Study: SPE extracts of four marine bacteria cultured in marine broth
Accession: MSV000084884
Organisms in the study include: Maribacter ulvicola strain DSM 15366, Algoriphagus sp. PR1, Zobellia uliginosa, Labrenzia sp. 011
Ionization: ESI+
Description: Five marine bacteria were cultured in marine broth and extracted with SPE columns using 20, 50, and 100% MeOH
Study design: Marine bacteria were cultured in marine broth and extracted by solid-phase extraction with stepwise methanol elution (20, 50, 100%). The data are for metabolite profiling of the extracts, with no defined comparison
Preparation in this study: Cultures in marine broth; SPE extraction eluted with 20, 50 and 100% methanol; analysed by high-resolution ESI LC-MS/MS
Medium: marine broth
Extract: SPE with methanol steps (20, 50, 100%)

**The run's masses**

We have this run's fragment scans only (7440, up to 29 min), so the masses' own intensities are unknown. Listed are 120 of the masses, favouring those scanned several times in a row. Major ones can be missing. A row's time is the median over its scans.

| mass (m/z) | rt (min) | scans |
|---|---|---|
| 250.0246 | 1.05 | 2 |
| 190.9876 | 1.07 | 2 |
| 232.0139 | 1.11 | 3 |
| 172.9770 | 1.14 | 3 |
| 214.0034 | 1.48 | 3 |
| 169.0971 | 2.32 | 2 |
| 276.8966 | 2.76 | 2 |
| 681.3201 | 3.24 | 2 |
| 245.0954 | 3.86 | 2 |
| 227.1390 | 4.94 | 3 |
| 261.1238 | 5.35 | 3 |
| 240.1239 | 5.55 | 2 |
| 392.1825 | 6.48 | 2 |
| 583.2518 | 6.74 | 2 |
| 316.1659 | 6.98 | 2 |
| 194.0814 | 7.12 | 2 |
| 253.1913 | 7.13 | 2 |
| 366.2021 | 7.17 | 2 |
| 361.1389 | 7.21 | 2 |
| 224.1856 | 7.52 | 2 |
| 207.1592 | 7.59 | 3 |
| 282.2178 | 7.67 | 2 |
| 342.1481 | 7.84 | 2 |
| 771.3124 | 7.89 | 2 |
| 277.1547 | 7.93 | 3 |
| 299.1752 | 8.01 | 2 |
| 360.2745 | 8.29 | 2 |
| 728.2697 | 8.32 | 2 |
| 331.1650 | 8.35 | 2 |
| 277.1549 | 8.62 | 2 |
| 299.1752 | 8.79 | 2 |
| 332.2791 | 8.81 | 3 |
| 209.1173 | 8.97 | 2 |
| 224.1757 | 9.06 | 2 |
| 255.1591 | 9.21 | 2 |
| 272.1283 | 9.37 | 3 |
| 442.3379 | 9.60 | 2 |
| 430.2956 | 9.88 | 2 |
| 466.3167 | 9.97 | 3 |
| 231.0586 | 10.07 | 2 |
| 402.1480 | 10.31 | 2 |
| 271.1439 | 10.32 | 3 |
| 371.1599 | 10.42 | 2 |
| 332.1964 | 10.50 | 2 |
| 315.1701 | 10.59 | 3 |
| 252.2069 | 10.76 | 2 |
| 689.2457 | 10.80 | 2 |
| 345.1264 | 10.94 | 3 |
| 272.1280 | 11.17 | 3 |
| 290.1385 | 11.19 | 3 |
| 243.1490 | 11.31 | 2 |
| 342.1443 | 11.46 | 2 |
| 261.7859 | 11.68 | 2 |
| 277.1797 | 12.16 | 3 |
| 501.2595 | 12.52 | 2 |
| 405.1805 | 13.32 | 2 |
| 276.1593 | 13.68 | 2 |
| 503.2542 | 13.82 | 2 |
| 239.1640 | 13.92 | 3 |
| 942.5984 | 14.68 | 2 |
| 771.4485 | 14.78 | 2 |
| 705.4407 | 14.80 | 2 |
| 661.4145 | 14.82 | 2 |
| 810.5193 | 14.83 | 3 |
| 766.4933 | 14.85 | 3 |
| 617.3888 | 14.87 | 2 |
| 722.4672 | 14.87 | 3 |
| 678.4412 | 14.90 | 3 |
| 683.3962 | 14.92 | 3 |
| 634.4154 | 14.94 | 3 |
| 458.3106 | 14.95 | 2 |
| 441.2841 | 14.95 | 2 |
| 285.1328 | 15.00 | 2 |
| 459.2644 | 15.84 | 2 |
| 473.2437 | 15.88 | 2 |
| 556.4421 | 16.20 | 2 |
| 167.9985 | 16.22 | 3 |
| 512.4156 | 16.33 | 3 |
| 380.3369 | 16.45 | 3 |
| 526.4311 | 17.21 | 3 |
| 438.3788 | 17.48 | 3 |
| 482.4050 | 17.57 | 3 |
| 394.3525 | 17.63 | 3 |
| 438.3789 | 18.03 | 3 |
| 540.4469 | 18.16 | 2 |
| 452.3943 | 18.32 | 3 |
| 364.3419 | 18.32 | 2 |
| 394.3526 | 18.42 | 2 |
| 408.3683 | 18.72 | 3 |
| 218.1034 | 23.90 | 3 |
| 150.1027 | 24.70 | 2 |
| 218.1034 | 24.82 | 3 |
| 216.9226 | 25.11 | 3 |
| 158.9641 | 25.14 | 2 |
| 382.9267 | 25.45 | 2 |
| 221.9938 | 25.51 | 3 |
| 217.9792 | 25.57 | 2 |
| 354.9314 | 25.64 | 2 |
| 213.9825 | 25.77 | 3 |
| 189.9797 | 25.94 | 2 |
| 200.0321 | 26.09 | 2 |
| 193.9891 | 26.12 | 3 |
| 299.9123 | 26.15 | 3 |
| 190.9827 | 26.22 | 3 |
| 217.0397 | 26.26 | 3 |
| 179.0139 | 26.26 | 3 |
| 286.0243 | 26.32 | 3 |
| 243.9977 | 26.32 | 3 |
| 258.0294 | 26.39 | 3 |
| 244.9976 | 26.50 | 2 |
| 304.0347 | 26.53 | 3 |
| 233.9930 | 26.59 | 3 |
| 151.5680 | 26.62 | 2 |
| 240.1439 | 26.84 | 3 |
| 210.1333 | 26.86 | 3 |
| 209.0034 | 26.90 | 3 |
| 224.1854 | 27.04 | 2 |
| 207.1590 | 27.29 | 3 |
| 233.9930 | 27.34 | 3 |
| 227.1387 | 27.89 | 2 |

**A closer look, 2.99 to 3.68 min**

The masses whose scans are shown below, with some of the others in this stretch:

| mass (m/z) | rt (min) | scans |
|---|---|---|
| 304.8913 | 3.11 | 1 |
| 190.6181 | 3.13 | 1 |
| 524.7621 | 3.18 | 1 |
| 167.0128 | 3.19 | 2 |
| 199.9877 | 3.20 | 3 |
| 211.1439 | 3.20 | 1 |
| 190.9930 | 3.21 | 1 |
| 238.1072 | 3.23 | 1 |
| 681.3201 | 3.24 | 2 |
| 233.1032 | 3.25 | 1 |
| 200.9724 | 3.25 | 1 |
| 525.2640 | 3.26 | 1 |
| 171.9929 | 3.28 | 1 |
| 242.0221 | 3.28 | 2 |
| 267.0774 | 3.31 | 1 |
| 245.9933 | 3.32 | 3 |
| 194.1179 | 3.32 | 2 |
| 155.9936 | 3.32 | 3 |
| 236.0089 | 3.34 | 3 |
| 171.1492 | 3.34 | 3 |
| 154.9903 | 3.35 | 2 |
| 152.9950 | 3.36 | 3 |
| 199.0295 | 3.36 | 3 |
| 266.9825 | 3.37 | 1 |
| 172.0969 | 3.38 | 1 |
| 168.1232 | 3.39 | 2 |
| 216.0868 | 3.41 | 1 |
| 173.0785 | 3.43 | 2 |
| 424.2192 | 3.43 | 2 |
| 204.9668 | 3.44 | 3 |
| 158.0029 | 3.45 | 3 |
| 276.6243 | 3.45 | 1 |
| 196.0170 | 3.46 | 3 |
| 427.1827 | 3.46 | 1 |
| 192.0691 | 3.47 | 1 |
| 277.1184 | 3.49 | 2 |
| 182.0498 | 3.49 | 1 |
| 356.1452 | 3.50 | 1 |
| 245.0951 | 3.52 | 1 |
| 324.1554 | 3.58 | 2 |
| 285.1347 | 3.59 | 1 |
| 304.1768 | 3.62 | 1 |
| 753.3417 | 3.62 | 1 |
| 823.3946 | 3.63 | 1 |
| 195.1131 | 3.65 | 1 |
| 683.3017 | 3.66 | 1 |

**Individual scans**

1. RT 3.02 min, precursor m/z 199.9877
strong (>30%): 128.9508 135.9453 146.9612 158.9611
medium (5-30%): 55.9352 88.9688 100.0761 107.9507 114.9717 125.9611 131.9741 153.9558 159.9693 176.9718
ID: Likely inorganic or metal-containing ion.

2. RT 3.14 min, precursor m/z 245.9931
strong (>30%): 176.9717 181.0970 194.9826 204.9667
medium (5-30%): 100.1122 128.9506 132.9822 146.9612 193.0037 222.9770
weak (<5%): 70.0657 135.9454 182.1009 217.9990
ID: Likely inorganic or metal-containing ion.

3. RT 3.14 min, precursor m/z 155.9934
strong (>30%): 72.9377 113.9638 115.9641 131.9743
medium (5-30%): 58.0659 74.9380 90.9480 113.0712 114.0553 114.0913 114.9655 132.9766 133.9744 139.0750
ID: No confident match or formula.

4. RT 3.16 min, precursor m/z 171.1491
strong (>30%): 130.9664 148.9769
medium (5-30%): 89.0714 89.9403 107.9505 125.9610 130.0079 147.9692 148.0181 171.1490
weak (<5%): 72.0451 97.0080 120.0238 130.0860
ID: Best ion formula, uncertain: C9H19N2O+. Much of the strong signal is not assigned to this ion.

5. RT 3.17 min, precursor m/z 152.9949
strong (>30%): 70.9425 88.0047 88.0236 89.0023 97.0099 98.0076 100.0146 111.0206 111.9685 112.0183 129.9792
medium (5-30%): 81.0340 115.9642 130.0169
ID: Not annotated.

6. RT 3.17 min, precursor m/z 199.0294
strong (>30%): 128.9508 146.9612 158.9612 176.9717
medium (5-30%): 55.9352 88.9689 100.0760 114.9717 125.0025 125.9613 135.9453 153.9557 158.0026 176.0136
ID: Likely inorganic or metal-containing ion.

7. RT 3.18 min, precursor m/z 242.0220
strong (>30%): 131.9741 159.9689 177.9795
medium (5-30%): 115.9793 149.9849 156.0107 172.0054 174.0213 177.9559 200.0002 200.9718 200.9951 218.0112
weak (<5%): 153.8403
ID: Likely inorganic or metal-containing ion.

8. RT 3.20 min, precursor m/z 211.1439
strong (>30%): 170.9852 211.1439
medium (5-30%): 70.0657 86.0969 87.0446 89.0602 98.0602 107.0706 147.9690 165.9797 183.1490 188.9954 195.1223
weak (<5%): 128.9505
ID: C11H19N2O2+; most likely C11H18N2O2 as [M+H]+. No structure assigned.

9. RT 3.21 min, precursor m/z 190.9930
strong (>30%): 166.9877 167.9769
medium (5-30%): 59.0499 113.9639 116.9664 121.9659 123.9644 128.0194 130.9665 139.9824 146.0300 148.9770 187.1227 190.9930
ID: Likely inorganic or metal-containing ion.

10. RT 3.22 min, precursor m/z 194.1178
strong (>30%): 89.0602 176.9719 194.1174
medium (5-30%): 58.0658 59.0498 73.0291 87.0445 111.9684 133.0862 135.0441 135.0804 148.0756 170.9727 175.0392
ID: Best ion formula, uncertain: C11H16NO2+.
Assigned peaks:
58.0658 C3H8N+
59.0498 C3H7O+
73.0291 C3H5O2+
87.0445 C4H7O2+
135.0441 C8H7O2+
135.0804 C9H11O+
148.0756 C9H10NO+
194.1174 C11H16NO2+ (precursor)

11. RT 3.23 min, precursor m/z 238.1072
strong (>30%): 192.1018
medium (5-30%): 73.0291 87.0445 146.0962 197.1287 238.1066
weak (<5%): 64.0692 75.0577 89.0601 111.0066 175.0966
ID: C12H16NO4+; most likely C12H15NO4 as [M+H]+. No structure assigned.
Assigned peaks:
73.0291 C3H5O2+
87.0445 C4H7O2+
89.0601 C4H9O2+
146.0962 C10H12N+
192.1018 C11H14NO2+
238.1066 C12H16NO4+ (precursor)

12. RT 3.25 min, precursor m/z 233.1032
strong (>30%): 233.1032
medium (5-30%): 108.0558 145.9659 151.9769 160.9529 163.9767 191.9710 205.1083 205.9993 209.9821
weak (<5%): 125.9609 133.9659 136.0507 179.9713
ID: Best ion formula, uncertain: C11H13N4O2+. The call may need more than this one scan.

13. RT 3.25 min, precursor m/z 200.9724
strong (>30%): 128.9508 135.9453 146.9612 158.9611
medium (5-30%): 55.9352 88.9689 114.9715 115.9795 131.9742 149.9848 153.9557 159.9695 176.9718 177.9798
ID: Likely inorganic or metal-containing ion.

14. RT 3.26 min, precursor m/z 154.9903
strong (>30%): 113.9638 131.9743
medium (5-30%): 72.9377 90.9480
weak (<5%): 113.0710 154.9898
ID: Likely inorganic or metal-containing ion.

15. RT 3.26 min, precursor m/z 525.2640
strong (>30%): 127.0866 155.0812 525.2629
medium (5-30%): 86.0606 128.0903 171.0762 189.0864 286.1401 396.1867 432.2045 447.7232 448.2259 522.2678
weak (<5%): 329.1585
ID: Low-mass fragments fit 171.0762 C7H11N2O3+, 86.0606 C4H8NO+.

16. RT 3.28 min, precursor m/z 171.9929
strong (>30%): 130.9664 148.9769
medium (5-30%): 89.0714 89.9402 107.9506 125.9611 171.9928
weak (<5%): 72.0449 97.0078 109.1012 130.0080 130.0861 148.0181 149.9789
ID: Likely inorganic or metal-containing ion.

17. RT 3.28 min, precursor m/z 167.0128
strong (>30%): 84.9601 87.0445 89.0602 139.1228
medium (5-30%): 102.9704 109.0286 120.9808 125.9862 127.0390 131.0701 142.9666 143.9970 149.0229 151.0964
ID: Low-mass fragments fit 87.0445 C4H7O2+.

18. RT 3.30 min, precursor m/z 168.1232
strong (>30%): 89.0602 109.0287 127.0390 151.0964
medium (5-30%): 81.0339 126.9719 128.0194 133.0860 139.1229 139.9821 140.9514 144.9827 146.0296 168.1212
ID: C6H18NO4+; most likely C6H14O4 as [M+NH4]+. No structure assigned.

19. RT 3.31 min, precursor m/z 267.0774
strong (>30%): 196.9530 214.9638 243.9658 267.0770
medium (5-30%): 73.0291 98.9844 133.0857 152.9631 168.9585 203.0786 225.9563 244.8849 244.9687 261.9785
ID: Low-mass fragments fit 73.0291 C3H5O2+.

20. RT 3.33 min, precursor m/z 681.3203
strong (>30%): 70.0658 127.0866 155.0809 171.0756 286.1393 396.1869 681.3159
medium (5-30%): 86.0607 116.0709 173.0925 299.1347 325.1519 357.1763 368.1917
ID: Best ion formula, uncertain: C29H45N8O11+. The call may need more than this one scan.
Assigned peaks:
70.0658 C4H8N+
86.0607 C4H8NO+
116.0709 C5H10NO2+
127.0866 C6H11N2O+
155.0809 C7H11N2O2+
171.0756 C7H11N2O3+
173.0925 C7H13N2O3+
286.1393 C12H20N3O5+
681.3159 C29H45N8O11+ (precursor)

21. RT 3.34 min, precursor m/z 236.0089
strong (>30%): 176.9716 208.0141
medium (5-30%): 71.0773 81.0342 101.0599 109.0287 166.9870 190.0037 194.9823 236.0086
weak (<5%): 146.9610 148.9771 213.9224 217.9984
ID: Likely inorganic or metal-containing ion.

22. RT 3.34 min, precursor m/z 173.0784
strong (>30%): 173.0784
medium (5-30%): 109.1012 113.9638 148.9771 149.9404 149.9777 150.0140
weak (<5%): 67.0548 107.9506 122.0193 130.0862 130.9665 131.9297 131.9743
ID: The ion is C6H14NaO4+. This ion alone may not settle the call.

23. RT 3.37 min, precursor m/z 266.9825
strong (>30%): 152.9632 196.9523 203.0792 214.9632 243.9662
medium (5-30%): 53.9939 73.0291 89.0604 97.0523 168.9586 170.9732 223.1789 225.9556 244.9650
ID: Likely inorganic or metal-containing ion.

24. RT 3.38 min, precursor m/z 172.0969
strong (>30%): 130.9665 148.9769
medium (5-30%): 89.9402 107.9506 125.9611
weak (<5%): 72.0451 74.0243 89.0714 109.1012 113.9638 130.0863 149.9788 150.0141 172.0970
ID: Best ion formula, uncertain: C8H14NO3+. The call may need more than this one scan. Much of the strong signal is not assigned to this ion.

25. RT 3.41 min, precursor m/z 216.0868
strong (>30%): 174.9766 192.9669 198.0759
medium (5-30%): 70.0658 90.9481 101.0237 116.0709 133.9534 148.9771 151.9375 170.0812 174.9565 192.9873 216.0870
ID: [M+H]+ of C9H13NO5; best candidate, uncertain: Succinyl-L-proline, O=C(O)CCC(=O)N1CCCC1C(=O)O.

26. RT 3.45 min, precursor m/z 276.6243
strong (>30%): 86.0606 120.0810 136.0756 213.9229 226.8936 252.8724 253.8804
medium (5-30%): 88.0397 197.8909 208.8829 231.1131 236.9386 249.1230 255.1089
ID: No annotation.

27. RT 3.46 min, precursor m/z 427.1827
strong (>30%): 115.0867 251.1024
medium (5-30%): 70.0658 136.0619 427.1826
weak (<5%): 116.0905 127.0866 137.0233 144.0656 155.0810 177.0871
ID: C18H27N4O8+; most likely C18H26N4O8 as [M+H]+. No structure assigned.
Assigned peaks:
70.0658 C4H8N+
115.0867 C5H11N2O+
251.1024 C12H15N2O4+
427.1826 C18H27N4O8+ (precursor)
Possible structures for C18H26N4O8 [M+H]+ (probability):
NCCCC(NC(=O)c1cccc(O)c1O)C(=O)NC(CCCN(O)C=O)C(=O)O (in silico) (20%)
something else (80%)

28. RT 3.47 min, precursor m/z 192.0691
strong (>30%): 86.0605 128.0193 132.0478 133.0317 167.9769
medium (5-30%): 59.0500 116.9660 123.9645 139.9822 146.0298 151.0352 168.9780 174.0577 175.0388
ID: C7H14NO3S+; most likely C7H13NO3S as [M+H]+. No structure assigned.
Assigned peaks:
59.0500 C3H7O+
86.0605 C4H8NO+
132.0478 C5H10NOS+
133.0317 C5H9O2S+
174.0577 C7H12NO2S+

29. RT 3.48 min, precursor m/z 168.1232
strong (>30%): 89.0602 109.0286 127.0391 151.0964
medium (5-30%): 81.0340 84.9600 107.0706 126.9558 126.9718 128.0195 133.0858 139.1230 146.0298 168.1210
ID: C6H18NO4+; most likely C6H14O4 as [M+NH4]+. No structure assigned.
Assigned peaks:
81.0340 C5H5O+
89.0602 C4H9O2+
107.0706 C4H11O3+
133.0858 C6H13O3+
151.0964 C6H15O4+
168.1210 C6H18NO4+ (precursor)
Possible structures for C6H14O4 [M+NH4]+ (probability):
Triethylene glycol, OCCOCCOCCO (29%)
1-[1-(1-hydroxyethoxy)ethoxy]ethanol, CC(O)OC(C)OC(C)O (3%)
something else (68%)

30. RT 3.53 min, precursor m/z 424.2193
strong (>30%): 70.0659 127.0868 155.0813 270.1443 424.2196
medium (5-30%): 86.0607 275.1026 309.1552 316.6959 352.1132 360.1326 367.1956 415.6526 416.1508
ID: [M+H]+ of C19H29N5O6; probably NCC(=O)N1CCCC1C(=O)N1CCCC1C(=O)NCC(=O)N1CCCC1C(=O)O or a near isomer.
Assigned peaks:
70.0659 C4H8N+
86.0607 C4H8NO+
127.0868 C6H11N2O+
155.0813 C7H11N2O2+
270.1443 C12H20N3O4+
275.1026 C14H15N2O4+
309.1552 C14H21N4O4+
367.1956 C17H27N4O5+
424.2196 C19H30N5O6+ (precursor)

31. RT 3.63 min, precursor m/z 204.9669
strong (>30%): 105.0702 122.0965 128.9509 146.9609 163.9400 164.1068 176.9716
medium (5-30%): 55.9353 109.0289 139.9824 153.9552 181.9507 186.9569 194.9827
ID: Probably not a sample metabolite as such: iron adduct ion, FeC4H7NO5+.

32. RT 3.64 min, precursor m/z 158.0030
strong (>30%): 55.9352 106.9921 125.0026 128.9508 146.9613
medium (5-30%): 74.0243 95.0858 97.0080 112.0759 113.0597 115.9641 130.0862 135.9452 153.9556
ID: Unassigned.

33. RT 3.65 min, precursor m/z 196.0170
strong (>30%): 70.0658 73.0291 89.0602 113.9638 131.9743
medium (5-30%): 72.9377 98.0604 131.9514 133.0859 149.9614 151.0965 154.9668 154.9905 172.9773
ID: Probably not a sample metabolite as such: iron adduct ion, FeC6H10N3O+.

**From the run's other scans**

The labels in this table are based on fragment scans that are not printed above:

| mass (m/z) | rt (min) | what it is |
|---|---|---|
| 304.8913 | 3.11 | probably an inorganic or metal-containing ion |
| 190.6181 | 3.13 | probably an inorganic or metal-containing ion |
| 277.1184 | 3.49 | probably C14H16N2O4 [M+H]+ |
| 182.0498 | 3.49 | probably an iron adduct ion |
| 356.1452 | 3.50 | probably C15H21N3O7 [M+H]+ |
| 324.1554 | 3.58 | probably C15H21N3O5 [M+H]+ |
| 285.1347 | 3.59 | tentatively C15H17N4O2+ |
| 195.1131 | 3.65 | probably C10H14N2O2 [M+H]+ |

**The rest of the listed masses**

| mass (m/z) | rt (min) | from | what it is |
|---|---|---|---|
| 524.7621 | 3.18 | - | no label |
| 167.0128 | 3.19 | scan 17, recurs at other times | no label (perhaps background, or a peak's tail) |
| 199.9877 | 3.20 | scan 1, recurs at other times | probably an inorganic or metal-containing ion (perhaps background, or a peak's tail) |
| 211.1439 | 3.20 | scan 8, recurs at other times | probably C11H18N2O2 [M+H]+ (perhaps background, or a peak's tail) |
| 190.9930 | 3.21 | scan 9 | probably an inorganic or metal-containing ion |
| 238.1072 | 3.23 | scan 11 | probably C12H15NO4 [M+H]+ |
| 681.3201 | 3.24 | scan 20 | tentatively C29H45N8O11+ |
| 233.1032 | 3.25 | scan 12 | tentatively C11H13N4O2+ |
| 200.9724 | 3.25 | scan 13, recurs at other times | probably an inorganic or metal-containing ion (perhaps background, or a peak's tail) |
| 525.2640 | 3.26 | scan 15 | no label |
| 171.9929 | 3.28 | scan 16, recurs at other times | probably an inorganic or metal-containing ion (perhaps background, or a peak's tail) |
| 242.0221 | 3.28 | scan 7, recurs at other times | probably an inorganic or metal-containing ion (perhaps background, or a peak's tail) |
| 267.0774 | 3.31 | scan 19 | no label |
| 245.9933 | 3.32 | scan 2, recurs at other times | probably an inorganic or metal-containing ion (perhaps background, or a peak's tail) |
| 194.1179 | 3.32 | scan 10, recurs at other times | tentatively C11H16NO2+ (perhaps background, or a peak's tail) |
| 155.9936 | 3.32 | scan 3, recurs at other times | no label (perhaps background, or a peak's tail) |
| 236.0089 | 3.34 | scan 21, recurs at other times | probably an inorganic or metal-containing ion (perhaps background, or a peak's tail) |
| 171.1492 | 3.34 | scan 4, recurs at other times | tentatively C9H19N2O+ (the spectrum may be mixed) (perhaps background, or a peak's tail) |
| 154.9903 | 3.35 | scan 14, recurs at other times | probably an inorganic or metal-containing ion (perhaps background, or a peak's tail) |
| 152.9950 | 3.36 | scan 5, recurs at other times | no label (perhaps background, or a peak's tail) |
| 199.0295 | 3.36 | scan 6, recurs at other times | probably an inorganic or metal-containing ion (perhaps background, or a peak's tail) |
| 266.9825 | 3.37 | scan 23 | probably an inorganic or metal-containing ion |
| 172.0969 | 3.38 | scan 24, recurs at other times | tentatively C8H14NO3+ (the spectrum may be mixed) (perhaps background, or a peak's tail) |
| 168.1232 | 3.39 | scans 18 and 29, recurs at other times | probably C6H14O4 [M+NH4]+ (perhaps background, or a peak's tail) |
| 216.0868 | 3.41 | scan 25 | tentatively Succinyl-L-proline, C9H13NO5 [M+H]+ |
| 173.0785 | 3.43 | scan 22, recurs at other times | probably C6H14NaO4+ (perhaps background, or a peak's tail) |
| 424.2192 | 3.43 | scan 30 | likely NCC(=O)N1CCCC1C(=O)N1CCCC1C(=O)NCC(=O)N1CCCC1C(=O)O or an isomer, C19H29N5O6 [M+H]+ |
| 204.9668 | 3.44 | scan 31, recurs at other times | probably an iron adduct ion (perhaps background, or a peak's tail) |
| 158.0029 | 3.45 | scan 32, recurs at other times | no label (perhaps background, or a peak's tail) |
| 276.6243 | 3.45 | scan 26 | no label |
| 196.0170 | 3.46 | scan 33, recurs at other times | probably an iron adduct ion (perhaps background, or a peak's tail) |
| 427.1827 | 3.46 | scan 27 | probably C18H26N4O8 [M+H]+ |
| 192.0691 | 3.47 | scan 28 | probably C7H13NO3S [M+H]+ |
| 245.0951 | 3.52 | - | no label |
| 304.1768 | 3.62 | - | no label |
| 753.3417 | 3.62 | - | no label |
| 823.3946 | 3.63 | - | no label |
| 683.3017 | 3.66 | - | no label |